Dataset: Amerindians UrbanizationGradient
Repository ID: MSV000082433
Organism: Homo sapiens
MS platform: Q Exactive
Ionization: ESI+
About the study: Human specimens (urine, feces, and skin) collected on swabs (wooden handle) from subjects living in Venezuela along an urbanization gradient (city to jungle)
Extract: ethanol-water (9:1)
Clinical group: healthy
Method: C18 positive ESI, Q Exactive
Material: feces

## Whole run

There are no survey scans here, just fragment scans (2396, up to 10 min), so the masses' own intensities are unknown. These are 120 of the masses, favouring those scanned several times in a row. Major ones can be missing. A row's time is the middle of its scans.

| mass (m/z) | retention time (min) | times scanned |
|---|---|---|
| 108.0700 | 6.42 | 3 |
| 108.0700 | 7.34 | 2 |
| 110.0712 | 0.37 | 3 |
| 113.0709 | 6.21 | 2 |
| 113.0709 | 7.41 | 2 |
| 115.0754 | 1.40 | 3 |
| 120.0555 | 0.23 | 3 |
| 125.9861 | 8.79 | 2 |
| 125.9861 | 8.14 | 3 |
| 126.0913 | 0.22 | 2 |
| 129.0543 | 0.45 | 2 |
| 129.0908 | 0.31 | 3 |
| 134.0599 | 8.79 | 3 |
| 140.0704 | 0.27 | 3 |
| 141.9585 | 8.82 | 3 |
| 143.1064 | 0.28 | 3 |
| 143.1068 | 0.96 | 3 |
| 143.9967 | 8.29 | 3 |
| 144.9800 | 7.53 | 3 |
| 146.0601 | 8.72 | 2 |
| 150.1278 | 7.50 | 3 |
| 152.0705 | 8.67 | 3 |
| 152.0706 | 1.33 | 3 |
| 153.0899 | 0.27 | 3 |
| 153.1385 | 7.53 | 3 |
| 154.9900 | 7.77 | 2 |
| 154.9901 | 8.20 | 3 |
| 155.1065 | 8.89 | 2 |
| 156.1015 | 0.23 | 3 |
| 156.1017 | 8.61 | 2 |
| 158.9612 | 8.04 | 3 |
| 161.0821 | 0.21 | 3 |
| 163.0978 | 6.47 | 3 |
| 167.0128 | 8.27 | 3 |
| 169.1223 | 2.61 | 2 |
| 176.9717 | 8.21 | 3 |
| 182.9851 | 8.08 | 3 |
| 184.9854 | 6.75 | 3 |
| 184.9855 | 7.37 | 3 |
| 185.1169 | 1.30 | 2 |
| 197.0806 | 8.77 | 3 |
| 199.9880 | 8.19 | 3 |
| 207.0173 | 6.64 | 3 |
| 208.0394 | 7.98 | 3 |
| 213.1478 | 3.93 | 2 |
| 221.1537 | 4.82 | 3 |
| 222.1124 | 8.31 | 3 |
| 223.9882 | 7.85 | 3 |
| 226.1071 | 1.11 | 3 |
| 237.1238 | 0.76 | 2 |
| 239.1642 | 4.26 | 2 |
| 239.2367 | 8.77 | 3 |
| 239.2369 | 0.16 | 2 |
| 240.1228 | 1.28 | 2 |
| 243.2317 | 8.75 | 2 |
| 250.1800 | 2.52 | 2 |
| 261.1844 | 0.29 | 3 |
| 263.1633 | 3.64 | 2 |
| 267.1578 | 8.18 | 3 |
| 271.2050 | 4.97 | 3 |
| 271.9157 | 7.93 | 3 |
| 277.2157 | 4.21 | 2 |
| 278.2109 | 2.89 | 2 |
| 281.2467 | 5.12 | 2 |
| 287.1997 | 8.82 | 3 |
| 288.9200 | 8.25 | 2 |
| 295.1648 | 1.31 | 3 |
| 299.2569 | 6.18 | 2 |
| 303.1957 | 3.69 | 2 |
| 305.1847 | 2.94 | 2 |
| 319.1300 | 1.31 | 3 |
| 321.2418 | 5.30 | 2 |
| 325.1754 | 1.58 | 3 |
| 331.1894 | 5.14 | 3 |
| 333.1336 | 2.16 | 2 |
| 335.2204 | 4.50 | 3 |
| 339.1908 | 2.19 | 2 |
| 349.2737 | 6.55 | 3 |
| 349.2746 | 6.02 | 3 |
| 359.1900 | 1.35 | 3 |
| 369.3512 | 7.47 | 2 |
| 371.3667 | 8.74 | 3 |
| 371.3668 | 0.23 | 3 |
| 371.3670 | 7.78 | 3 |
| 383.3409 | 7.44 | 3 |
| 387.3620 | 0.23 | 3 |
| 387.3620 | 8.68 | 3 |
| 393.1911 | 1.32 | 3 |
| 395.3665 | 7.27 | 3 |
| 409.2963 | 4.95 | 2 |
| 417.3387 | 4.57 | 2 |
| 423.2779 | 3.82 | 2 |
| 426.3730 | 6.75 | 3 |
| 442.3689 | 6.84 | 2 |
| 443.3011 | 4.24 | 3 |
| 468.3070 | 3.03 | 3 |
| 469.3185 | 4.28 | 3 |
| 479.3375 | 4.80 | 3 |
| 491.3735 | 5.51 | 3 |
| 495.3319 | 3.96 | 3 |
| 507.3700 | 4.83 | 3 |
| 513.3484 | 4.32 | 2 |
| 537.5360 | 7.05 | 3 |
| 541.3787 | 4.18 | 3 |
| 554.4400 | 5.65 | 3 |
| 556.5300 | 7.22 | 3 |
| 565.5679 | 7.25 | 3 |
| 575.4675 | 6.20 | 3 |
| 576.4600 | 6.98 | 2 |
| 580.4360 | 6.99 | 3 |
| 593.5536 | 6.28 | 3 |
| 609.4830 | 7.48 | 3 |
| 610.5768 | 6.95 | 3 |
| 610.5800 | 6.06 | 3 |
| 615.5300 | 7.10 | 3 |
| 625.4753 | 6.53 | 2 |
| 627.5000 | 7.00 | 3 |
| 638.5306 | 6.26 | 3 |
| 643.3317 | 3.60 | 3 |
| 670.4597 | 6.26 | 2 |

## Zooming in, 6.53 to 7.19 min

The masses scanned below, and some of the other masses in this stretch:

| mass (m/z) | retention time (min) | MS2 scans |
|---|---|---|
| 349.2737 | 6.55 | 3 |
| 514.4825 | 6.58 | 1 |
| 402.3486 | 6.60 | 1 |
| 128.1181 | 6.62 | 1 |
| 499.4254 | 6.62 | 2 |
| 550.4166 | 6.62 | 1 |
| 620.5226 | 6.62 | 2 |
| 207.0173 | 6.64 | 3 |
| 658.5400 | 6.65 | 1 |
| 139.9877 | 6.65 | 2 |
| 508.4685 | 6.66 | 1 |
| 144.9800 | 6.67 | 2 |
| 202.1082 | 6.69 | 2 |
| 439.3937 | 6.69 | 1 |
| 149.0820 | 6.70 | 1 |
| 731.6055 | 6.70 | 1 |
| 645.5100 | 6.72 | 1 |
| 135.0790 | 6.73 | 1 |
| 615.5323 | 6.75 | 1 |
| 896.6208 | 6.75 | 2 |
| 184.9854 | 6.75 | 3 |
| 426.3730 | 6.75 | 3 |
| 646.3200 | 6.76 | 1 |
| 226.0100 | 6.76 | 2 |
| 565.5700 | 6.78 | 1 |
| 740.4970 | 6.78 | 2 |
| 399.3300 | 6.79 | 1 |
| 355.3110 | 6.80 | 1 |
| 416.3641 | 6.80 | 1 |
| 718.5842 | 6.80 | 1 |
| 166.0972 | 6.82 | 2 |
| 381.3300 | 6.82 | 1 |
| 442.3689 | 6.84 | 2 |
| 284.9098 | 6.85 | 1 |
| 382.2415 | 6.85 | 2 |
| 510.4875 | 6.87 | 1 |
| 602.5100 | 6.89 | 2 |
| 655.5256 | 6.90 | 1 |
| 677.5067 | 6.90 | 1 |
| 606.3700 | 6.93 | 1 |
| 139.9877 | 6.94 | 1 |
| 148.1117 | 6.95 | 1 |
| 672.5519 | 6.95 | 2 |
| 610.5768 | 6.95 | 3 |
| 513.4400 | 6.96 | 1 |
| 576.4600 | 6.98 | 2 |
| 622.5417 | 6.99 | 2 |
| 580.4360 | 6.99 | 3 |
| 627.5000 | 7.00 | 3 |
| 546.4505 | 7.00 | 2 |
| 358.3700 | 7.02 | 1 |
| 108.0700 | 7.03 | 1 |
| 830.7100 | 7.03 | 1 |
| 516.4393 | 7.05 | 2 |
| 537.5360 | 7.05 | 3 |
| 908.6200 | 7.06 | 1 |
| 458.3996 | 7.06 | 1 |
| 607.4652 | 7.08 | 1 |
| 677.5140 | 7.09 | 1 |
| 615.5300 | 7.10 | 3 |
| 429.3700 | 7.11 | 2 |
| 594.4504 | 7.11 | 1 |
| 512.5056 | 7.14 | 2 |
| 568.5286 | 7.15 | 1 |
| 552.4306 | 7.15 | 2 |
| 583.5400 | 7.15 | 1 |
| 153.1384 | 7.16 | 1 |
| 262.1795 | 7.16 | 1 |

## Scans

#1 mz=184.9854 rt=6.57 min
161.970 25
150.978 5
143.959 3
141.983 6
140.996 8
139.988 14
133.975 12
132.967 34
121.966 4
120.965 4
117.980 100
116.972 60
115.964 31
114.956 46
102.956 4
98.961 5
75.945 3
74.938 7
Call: Reads as inorganic or metal-containing ion. Estimated probability 0.80.

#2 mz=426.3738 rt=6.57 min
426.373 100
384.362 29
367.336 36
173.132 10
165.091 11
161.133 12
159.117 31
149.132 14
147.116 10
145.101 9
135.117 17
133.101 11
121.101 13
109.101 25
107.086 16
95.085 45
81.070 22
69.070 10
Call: Ion formula probably C29H48NO+. Estimated probability 0.76.
Peak formulas, by exact mass: 426.373: precursor; 384.362: C27H46N+; 367.336: C27H43+; 173.132: C13H17+; 161.133: C12H17+; 159.117: C12H15+; 149.132: C11H17+; 147.116: C11H15+; 145.101: C11H13+; 135.117: C10H15+; 133.101: C10H13+; 109.101: C8H13+; 107.086: C8H11+; 95.085: C7H11+; 81.070: C6H9+; 69.070: C5H9+
Possible structures (probability): CC(=O)NC1CCC2(C)C(=CC=C3C2CCC2(C)C3CCC2C(C)CCCC(C)C)C1 as [M+H]+ (7%); CC(=O)NC1CC2C3CCC(C(C)CCCC(C)C)C3(C)CCC2C2(C)CCC(O)CC12O as [M+H-2H2O]+ (4%); something else (89%)

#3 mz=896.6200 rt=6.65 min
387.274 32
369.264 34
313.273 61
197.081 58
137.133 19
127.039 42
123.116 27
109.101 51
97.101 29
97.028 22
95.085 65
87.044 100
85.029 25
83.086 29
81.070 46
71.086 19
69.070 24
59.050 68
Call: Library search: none. Formula: undetermined. By mass alone: 137.133 C10H17+, 123.116 C9H15+, 109.101 C8H13+, 97.101 C7H13+, 95.085 C7H11+, 87.044 C4H7O2+, 85.029 C4H5O2+, 83.086 C6H11+, 81.070 C6H9+, 71.086 C5H11+, 69.070 C5H9+, 59.050 C3H7O+.

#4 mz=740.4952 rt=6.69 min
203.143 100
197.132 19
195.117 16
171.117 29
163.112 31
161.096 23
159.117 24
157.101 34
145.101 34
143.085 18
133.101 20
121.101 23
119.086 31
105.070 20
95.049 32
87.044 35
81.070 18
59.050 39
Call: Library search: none. Tentative formulas, best first: C40H70NO11+ 0.19. By mass alone: 171.117 C13H15+, 159.117 C12H15+, 157.101 C12H13+, 145.101 C11H13+, 143.085 C11H11+, 133.101 C10H13+, 119.086 C9H11+, 105.070 C8H9+, 87.044 C4H7O2+, 81.070 C6H9+, 59.050 C3H7O+.

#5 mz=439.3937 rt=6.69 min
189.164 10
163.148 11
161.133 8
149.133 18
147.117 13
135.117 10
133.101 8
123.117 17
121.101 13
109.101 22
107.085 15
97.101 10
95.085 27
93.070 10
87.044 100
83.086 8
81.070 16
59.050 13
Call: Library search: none. Formula: undetermined. By mass alone: 163.148 C12H19+, 161.133 C12H17+, 149.133 C11H17+, 147.117 C11H15+, 135.117 C10H15+, 133.101 C10H13+, 123.117 C9H15+, 109.101 C8H13+, 107.085 C8H11+, 97.101 C7H13+, 95.085 C7H11+, 93.070 C7H9+, 87.044 C4H7O2+, 83.086 C6H11+, 81.070 C6H9+, 59.050 C3H7O+.

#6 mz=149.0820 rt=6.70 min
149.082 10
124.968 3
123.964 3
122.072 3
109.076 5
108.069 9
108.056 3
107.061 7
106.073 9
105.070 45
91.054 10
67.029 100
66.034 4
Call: Composition C7H9N4+; not identified further. Estimated probability 1.00.
Peak formulas, by exact mass: 149.082: precursor; 109.076: C6H9N2+; 107.061: C6H7N2+; 67.029: C3H3N2+
Possible structures for C7H8N4 [M+H]+ (probability): (2,6-dimethylpyrimidin-4-yl)cyanamide, Cc1cc(NC#N)nc(C)n1 (44%); (4,6-Dimethylpyrimidin-2-yl)cyanamide, Cc1cc(C)nc(NC#N)n1 (12%); 5,7-dimethyl-[1,2,4]triazolo[1,5-a]pyrimidine, Cc1cc(C)n2ncnc2n1 (9%); something else (35%)

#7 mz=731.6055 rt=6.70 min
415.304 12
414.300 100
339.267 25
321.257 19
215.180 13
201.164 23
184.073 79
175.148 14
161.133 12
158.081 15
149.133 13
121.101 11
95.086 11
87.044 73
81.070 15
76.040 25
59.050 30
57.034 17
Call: Fragments are those of a sphingomyelin. Mass fits SM 36:1;O2, C41H83N2O6P, as [M+H]+.
Peak formulas, by exact mass: 215.180: C16H23+; 201.164: C15H21+; 184.073: C5H15NO4P+; 175.148: C13H19+; 161.133: C12H17+; 158.081: C7H12NO3+; 149.133: C11H17+; 95.086: C7H11+; 87.044: C4H7O2+; 81.070: C6H9+; 76.040: C2H6NO2+; 59.050: C3H7O+; 57.034: C3H5O+

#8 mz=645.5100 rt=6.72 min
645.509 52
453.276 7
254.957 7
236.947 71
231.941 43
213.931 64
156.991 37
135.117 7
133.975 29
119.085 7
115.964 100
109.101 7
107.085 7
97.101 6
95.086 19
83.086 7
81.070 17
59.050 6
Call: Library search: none. Formula: undetermined. By mass alone: 135.117 C10H15+, 119.085 C9H11+, 109.101 C8H13+, 107.085 C8H11+, 97.101 C7H13+, 95.086 C7H11+, 83.086 C6H11+, 81.070 C6H9+, 59.050 C3H7O+.

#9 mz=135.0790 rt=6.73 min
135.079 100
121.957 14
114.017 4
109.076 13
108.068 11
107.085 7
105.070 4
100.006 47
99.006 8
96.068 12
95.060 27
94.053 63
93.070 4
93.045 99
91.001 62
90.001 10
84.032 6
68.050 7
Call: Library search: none. Formula: undetermined. Neutral losses: HCN to 108.068. By mass alone: 107.085 C8H11+, 95.060 C5H7N2+, 68.050 C4H6N+.

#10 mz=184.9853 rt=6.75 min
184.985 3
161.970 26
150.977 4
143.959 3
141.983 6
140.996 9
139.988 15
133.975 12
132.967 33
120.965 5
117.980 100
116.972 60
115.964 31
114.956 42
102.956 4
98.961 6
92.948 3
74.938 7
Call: Reads as inorganic or metal-containing ion. Estimated probability 0.80.

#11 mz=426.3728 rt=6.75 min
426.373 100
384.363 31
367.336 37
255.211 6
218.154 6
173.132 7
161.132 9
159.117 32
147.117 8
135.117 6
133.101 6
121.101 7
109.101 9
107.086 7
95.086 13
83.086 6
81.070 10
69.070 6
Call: Ion formula probably C29H48NO+. Estimated probability 0.76. Likely class: Steroids and steroid derivatives.
Peak formulas, by exact mass: 426.373: precursor; 384.363: C27H46N+; 367.336: C27H43+; 255.211: C19H27+; 218.154: C14H20NO+; 173.132: C13H17+; 161.132: C12H17+; 159.117: C12H15+; 147.117: C11H15+; 135.117: C10H15+; 133.101: C10H13+; 109.101: C8H13+; 107.086: C8H11+; 95.086: C7H11+; 83.086: C6H11+; 81.070: C6H9+; 69.070: C5H9+
Possible structures (probability): CC(=O)NC1CCC2(C)C(=CC=C3C2CCC2(C)C3CCC2C(C)CCCC(C)C)C1 as [M+H]+ (7%); CC(=O)NC1CC2C3CCC(C(C)CCCC(C)C)C3(C)CCC2C2(C)CCC(O)CC12O as [M+H-2H2O]+ (4%); something else (89%)

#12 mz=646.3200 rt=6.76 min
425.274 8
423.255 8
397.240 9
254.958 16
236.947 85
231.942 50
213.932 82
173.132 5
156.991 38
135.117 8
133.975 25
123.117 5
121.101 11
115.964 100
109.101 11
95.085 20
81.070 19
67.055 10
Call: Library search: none. Formula: undetermined. By mass alone: 135.117 C10H15+, 109.101 C8H13+, 95.085 C7H11+, 81.070 C6H9+, 67.055 C5H7+.

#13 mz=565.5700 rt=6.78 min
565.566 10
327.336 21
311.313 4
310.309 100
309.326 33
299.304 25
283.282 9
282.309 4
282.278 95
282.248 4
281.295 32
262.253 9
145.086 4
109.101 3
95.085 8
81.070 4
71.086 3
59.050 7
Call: [M+H]+ of C36H72N2O2; probably N-[2-(hexadecanoylamino)ethyl]octadecanamide, CCCCCCCCCCCCCCCCCC(=O)NCCNC(=O)CCCCCCCCCCCCCCC or a near isomer. Estimated probability 0.72. Likely class: Fatty Acyls.
Peak formulas, by exact mass: 565.566: precursor; 327.336: C20H43N2O+; 310.309: C20H40NO+; 309.326: C20H41N2+; 299.304: C18H39N2O+; 282.278: C18H36NO+; 281.295: C18H37N2+; 262.253: C18H32N+; 95.085: C7H11+; 59.050: C3H7O+

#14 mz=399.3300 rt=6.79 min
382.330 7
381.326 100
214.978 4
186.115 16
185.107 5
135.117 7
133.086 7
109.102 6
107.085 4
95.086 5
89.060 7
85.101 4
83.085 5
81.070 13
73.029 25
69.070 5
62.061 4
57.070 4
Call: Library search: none. Formula: undetermined. By mass alone: 135.117 C10H15+, 109.102 C8H13+, 95.086 C7H11+, 89.060 C4H9O2+, 81.070 C6H9+, 73.029 C3H5O2+, 69.070 C5H9+.

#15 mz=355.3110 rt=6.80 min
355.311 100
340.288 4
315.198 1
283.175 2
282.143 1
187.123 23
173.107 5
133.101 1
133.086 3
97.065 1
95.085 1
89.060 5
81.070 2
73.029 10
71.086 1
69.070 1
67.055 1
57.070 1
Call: Ion formula probably C24H39N2+. Estimated probability 0.51.
Peak formulas, by exact mass: 355.311: precursor; 340.288: C23H36N2+•; 187.123: C12H15N2+; 173.107: C11H13N2+; 133.101: C10H13+; 95.085: C7H11+; 81.070: C6H9+; 71.086: C5H11+; 67.055: C5H7+; 57.070: C4H9+

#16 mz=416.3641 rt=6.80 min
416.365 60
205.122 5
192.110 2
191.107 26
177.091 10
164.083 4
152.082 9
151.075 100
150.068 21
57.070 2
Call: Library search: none. Tentative formulas, best first: C26H46N3O+ 0.23.

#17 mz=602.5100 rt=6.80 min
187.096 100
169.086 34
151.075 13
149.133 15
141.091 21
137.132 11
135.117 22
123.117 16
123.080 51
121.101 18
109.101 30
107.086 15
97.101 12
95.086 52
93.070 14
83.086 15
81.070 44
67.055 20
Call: C38H68NO4+; most likely C38H64O4 as [M+NH4]+. No structure assigned. Estimated probability 0.75.
Peak formulas, by exact mass: 187.096: C9H15O4+; 169.086: C9H13O3+; 151.075: C9H11O2+; 149.133: C11H17+; 141.091: C8H13O2+; 137.132: C10H17+; 135.117: C10H15+; 123.117: C9H15+; 123.080: C8H11O+; 109.101: C8H13+; 107.086: C8H11+; 97.101: C7H13+; 95.086: C7H11+; 93.070: C7H9+; 83.086: C6H11+; 81.070: C6H9+; 67.055: C5H7+

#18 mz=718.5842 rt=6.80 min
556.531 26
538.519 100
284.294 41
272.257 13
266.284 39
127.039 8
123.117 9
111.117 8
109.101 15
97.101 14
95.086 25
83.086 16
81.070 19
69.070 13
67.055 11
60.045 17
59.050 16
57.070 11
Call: Tentatively the lipid HexCer 34:0;O3 (C40H79NO9, [M+H]+). Estimated probability 0.56.
Peak formulas, by exact mass: 556.531: C34H70NO4+; 538.519: C34H68NO3+; 284.294: C18H38NO+; 272.257: C16H34NO2+; 266.284: C18H36N+; 127.039: C6H7O3+; 123.117: C9H15+; 111.117: C8H15+; 109.101: C8H13+; 97.101: C7H13+; 95.086: C7H11+; 83.086: C6H11+; 81.070: C6H9+; 69.070: C5H9+; 67.055: C5H7+; 60.045: C2H6NO+; 59.050: C3H7O+; 57.070: C4H9+

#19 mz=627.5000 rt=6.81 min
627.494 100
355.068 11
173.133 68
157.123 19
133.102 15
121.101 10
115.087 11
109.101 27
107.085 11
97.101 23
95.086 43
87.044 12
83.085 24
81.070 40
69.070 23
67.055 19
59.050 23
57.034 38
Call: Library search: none. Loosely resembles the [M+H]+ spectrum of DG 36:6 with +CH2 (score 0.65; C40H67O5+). Tentative formulas, best first: C40H67O5+ 0.32. By mass alone: 173.133 C13H17+, 133.102 C10H13+, 115.087 C5H11N2O+, 109.101 C8H13+, 107.085 C8H11+, 97.101 C7H13+, 95.086 C7H11+, 87.044 C4H7O2+, 83.085 C6H11+, 81.070 C6H9+, 69.070 C5H9+, 67.055 C5H7+, 59.050 C3H7O+, 57.034 C3H5O+.

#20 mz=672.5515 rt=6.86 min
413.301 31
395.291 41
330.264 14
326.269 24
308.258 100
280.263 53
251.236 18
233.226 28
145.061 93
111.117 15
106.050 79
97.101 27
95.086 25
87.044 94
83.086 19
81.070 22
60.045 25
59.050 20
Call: C37H74N3O7+; most likely C37H70N2O7 as [M+NH4]+. No structure assigned. Estimated probability 0.99.
Peak formulas, by exact mass: 413.301: C22H41N2O5+; 330.264: C18H36NO4+; 326.269: C19H36NO3+; 308.258: C19H34NO2+; 280.263: C18H34NO+; 251.236: C17H31O+; 233.226: C17H29+; 145.061: C5H9N2O3+; 111.117: C8H15+; 106.050: C3H8NO3+; 97.101: C7H13+; 95.086: C7H11+; 87.044: C4H7O2+; 83.086: C6H11+; 81.070: C6H9+; 60.045: C2H6NO+; 59.050: C3H7O+
Possible structures for C37H70N2O7 [M+NH4]+ (probability): CC(C)CCCCCCCCCCCC(=O)OC(CCCCCCCCCCCC(C)C)CC(=O)NCC(=O)NC(CO)C(=O)O (28%); something else (72%)

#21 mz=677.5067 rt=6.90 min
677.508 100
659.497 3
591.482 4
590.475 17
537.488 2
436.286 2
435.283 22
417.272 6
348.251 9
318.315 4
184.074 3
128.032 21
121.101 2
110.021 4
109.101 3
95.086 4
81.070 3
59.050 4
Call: Appears at about the same time as scan 20, and the two masses fit one molecule, C37H70N2O7, as [M+NH4]+ there and [M+Na]+ here. The ion is then C37H70N2NaO7+.
Peak formulas, by exact mass: 677.508: precursor; 659.497: C37H68N2NaO6+; 435.283: C22H40N2NaO5+; 417.272: C22H38N2NaO4+; 128.032: C3H7NNaO3+; 110.021: C3H5NNaO2+; 109.101: C8H13+; 95.086: C7H11+; 81.070: C6H9+; 59.050: C3H7O+
Possible structures for C37H70N2O7 [M+Na]+ (probability): CC(C)CCCCCCCCCCCC(=O)OC(CCCCCCCCCCCC(C)C)CC(=O)NCC(=O)NC(CO)C(=O)O (44%); NAGlySer 15:0/17:0, CCCCCCCCCCCCCCC(=O)OC(CCCCCCCC)CCCCCCCC(=O)NCC(=O)NC(CO)C(=O)O (16%); CCCC(C)CCCCCCCCCC(CC(=O)NCC(=O)NC(CO)C(=O)O)OC(=O)CCCCCCCCCCCC(C)C (5%); something else (35%)

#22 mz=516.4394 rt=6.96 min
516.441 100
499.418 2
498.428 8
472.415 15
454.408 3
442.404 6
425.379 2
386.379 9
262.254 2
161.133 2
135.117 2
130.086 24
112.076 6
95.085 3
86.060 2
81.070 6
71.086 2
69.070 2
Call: Ion formula probably C33H58NO3+. Estimated probability 0.59.
Peak formulas, by exact mass: 516.441: precursor; 499.418: C33H55O3+; 498.428: C33H56NO2+; 472.415: C31H54NO2+; 454.408: C31H52NO+; 442.404: C30H52NO+; 425.379: C30H49O+; 386.379: C27H48N+; 262.254: C18H32N+; 161.133: C12H17+; 135.117: C10H15+; 130.086: C6H12NO2+; 112.076: C6H10NO+; 95.085: C7H11+; 86.060: C4H8NO+; 81.070: C6H9+; 71.086: C5H11+; 69.070: C5H9+

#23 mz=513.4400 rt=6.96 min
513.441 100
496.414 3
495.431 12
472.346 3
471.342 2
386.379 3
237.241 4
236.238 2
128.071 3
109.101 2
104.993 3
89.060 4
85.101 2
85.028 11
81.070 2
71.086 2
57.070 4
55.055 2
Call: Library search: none. Formula: undetermined. Neutral losses: NH3 to 496.414, H2O to 495.431. By mass alone: 109.101 C8H13+, 89.060 C4H9O2+, 85.101 C6H13+, 85.028 C4H5O2+, 81.070 C6H9+, 71.086 C5H11+, 57.070 C4H9+, 55.055 C4H7+.

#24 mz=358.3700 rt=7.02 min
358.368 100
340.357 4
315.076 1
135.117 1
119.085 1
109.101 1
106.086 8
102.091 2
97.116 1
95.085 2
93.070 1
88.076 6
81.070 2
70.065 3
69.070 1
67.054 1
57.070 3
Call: Composition C22H48NO2+; not identified further. Estimated probability 1.00.
Peak formulas, by exact mass: 358.368: precursor; 340.357: C22H46NO+; 135.117: C10H15+; 109.101: C8H13+; 95.085: C7H11+; 93.070: C7H9+; 81.070: C6H9+; 69.070: C5H9+; 67.054: C5H7+; 57.070: C4H9+

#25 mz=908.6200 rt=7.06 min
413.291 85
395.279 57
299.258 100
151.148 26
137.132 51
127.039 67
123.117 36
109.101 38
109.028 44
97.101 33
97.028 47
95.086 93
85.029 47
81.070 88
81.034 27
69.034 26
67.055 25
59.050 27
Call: Ion formula probably C47H91NO13P+. This spectrum alone may not be enough to confirm it. Estimated probability 0.57.
Peak formulas, by exact mass: 413.291: C23H41O6+; 395.279: C23H39O5+; 299.258: C18H35O3+; 151.148: C11H19+; 137.132: C10H17+; 127.039: C6H7O3+; 123.117: C9H15+; 109.101: C8H13+; 109.028: C6H5O2+; 97.101: C7H13+; 97.028: C5H5O2+; 95.086: C7H11+; 85.029: C4H5O2+; 81.070: C6H9+; 81.034: C5H5O+; 69.034: C4H5O+; 67.055: C5H7+; 59.050: C3H7O+

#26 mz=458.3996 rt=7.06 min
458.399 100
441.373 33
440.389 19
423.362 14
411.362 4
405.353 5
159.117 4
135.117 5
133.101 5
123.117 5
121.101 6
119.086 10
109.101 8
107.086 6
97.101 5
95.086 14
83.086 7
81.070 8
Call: Composition C30H52NO2+; not identified further. Estimated probability 1.00.
Peak formulas, by exact mass: 458.399: precursor; 441.373: C30H49O2+; 440.389: C30H50NO+; 423.362: C30H47O+; 411.362: C29H47O+; 405.353: C30H45+; 159.117: C12H15+; 135.117: C10H15+; 133.101: C10H13+; 123.117: C9H15+; 119.086: C9H11+; 109.101: C8H13+; 107.086: C8H11+; 97.101: C7H13+; 95.086: C7H11+; 83.086: C6H11+; 81.070: C6H9+

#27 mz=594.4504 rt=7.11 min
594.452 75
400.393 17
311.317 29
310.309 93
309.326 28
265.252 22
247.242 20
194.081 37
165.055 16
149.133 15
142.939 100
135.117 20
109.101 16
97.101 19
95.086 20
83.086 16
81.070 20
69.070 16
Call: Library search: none. Formula: undetermined. By mass alone: 149.133 C11H17+, 135.117 C10H15+, 109.101 C8H13+, 97.101 C7H13+, 95.086 C7H11+, 83.086 C6H11+, 81.070 C6H9+, 69.070 C5H9+.

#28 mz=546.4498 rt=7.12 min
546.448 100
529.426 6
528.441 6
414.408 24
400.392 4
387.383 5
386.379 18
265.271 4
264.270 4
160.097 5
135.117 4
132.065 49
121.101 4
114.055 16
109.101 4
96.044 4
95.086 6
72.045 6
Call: Ion formula probably C34H60NO4+. Estimated probability 0.79.
Peak formulas, by exact mass: 546.448: precursor; 529.426: C34H57O4+; 528.441: C34H58NO3+; 414.408: C29H52N+; 400.392: C28H50N+; 386.379: C27H48N+; 264.270: C18H34N+; 160.097: C7H14NO3+; 135.117: C10H15+; 132.065: C5H10NO3+; 114.055: C5H8NO2+; 109.101: C8H13+; 96.044: C5H6NO+; 95.086: C7H11+; 72.045: C3H6NO+

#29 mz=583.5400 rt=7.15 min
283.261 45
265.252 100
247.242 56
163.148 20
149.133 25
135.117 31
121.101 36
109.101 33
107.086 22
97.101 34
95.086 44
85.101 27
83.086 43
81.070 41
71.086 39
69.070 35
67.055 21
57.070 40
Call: Tentatively the lipid Cer 33:0;O3 (C33H67NO4, [M+CH3CN+H]+). Another ion of the same compound would help confirm this. Estimated probability 0.52.
Peak formulas, by exact mass: 283.261: C18H35O2+; 265.252: C18H33O+; 247.242: C18H31+; 163.148: C12H19+; 149.133: C11H17+; 135.117: C10H15+; 109.101: C8H13+; 107.086: C8H11+; 97.101: C7H13+; 95.086: C7H11+; 85.101: C6H13+; 83.086: C6H11+; 81.070: C6H9+; 71.086: C5H11+; 69.070: C5H9+; 67.055: C5H7+; 57.070: C4H9+

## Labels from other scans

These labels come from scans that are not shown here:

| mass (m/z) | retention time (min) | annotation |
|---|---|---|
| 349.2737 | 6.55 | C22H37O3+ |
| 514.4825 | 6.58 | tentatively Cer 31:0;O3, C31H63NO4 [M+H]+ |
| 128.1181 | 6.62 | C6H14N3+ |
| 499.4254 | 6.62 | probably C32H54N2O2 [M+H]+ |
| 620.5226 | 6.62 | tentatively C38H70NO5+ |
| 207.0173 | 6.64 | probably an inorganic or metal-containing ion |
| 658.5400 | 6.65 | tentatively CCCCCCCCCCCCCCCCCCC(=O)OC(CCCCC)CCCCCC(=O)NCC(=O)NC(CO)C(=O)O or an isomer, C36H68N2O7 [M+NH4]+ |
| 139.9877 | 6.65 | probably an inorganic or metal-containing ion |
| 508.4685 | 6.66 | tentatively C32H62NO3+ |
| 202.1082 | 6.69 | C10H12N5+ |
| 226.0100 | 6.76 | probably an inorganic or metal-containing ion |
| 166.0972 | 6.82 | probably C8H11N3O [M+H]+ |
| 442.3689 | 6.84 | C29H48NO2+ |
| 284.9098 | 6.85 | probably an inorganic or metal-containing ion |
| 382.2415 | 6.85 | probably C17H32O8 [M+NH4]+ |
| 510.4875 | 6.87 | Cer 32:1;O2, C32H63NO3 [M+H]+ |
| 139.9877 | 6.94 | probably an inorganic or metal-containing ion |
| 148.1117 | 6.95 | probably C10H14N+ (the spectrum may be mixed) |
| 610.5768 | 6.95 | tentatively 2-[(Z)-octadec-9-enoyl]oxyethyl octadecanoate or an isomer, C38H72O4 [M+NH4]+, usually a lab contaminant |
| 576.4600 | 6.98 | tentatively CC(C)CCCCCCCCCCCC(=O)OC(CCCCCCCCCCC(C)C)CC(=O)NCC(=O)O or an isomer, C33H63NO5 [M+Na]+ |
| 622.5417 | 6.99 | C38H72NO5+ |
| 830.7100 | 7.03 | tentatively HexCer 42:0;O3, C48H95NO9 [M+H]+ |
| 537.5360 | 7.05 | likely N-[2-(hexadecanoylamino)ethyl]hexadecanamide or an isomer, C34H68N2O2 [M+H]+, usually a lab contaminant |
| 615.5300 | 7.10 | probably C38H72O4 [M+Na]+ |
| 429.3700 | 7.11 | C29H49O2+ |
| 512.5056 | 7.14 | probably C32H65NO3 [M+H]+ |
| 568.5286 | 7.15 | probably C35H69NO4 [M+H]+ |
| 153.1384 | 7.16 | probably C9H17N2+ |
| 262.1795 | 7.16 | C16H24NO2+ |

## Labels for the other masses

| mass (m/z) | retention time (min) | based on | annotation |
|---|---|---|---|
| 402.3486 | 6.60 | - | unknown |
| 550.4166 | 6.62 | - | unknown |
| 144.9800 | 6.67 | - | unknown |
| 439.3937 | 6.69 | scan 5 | unknown |
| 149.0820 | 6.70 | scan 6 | C7H9N4+ |
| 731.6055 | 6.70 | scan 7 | SM 36:1;O2, C41H83N2O6P [M+H]+ |
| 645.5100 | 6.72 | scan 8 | unknown |
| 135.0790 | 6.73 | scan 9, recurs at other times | unknown (perhaps background, or a peak's tail) |
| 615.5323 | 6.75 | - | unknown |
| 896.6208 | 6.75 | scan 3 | unknown |
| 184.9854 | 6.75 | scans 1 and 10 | probably an inorganic or metal-containing ion |
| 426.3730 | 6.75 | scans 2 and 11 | tentatively C29H48NO+ |
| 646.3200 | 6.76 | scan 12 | unknown |
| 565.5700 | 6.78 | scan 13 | likely N-[2-(hexadecanoylamino)ethyl]octadecanamide or an isomer, C36H72N2O2 [M+H]+, usually a lab contaminant |
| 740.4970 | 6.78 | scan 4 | unknown |
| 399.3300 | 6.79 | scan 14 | unknown |
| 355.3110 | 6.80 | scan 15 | tentatively C24H39N2+ |
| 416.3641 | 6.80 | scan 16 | unknown |
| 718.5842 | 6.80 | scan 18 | tentatively HexCer 34:0;O3, C40H79NO9 [M+H]+ |
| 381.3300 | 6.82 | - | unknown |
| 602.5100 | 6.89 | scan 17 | probably C38H64O4 [M+NH4]+ |
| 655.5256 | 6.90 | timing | probably [M+H]+ of the molecule that gives 672.5519 (C37H70N2O7) |
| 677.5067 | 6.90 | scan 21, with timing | probably [M+Na]+ of the molecule that gives 672.5519 (C37H70N2O7) |
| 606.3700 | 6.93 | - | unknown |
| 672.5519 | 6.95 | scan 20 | probably C37H70N2O7 [M+NH4]+ |
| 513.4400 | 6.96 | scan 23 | unknown |
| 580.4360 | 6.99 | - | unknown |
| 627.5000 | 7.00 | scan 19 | unknown |
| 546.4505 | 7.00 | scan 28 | tentatively C34H60NO4+ |
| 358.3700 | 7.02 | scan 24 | C22H48NO2+ |
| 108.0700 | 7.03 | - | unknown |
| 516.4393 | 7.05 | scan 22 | tentatively C33H58NO3+ |
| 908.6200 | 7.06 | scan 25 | tentatively C47H91NO13P+ |
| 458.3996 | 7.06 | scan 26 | C30H52NO2+ |
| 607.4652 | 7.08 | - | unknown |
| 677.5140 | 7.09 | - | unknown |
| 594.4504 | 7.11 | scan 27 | unknown |
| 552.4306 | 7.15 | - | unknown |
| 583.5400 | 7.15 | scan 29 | tentatively Cer 33:0;O3, C33H67NO4 [M+CH3CN+H]+ |

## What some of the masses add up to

- At 6.95 min, 3 masses probably come from one molecule, C37H70N2O7: 672.5519 [M+NH4]+, 655.5256 [M+H]+ and 677.5067 [M+Na]+.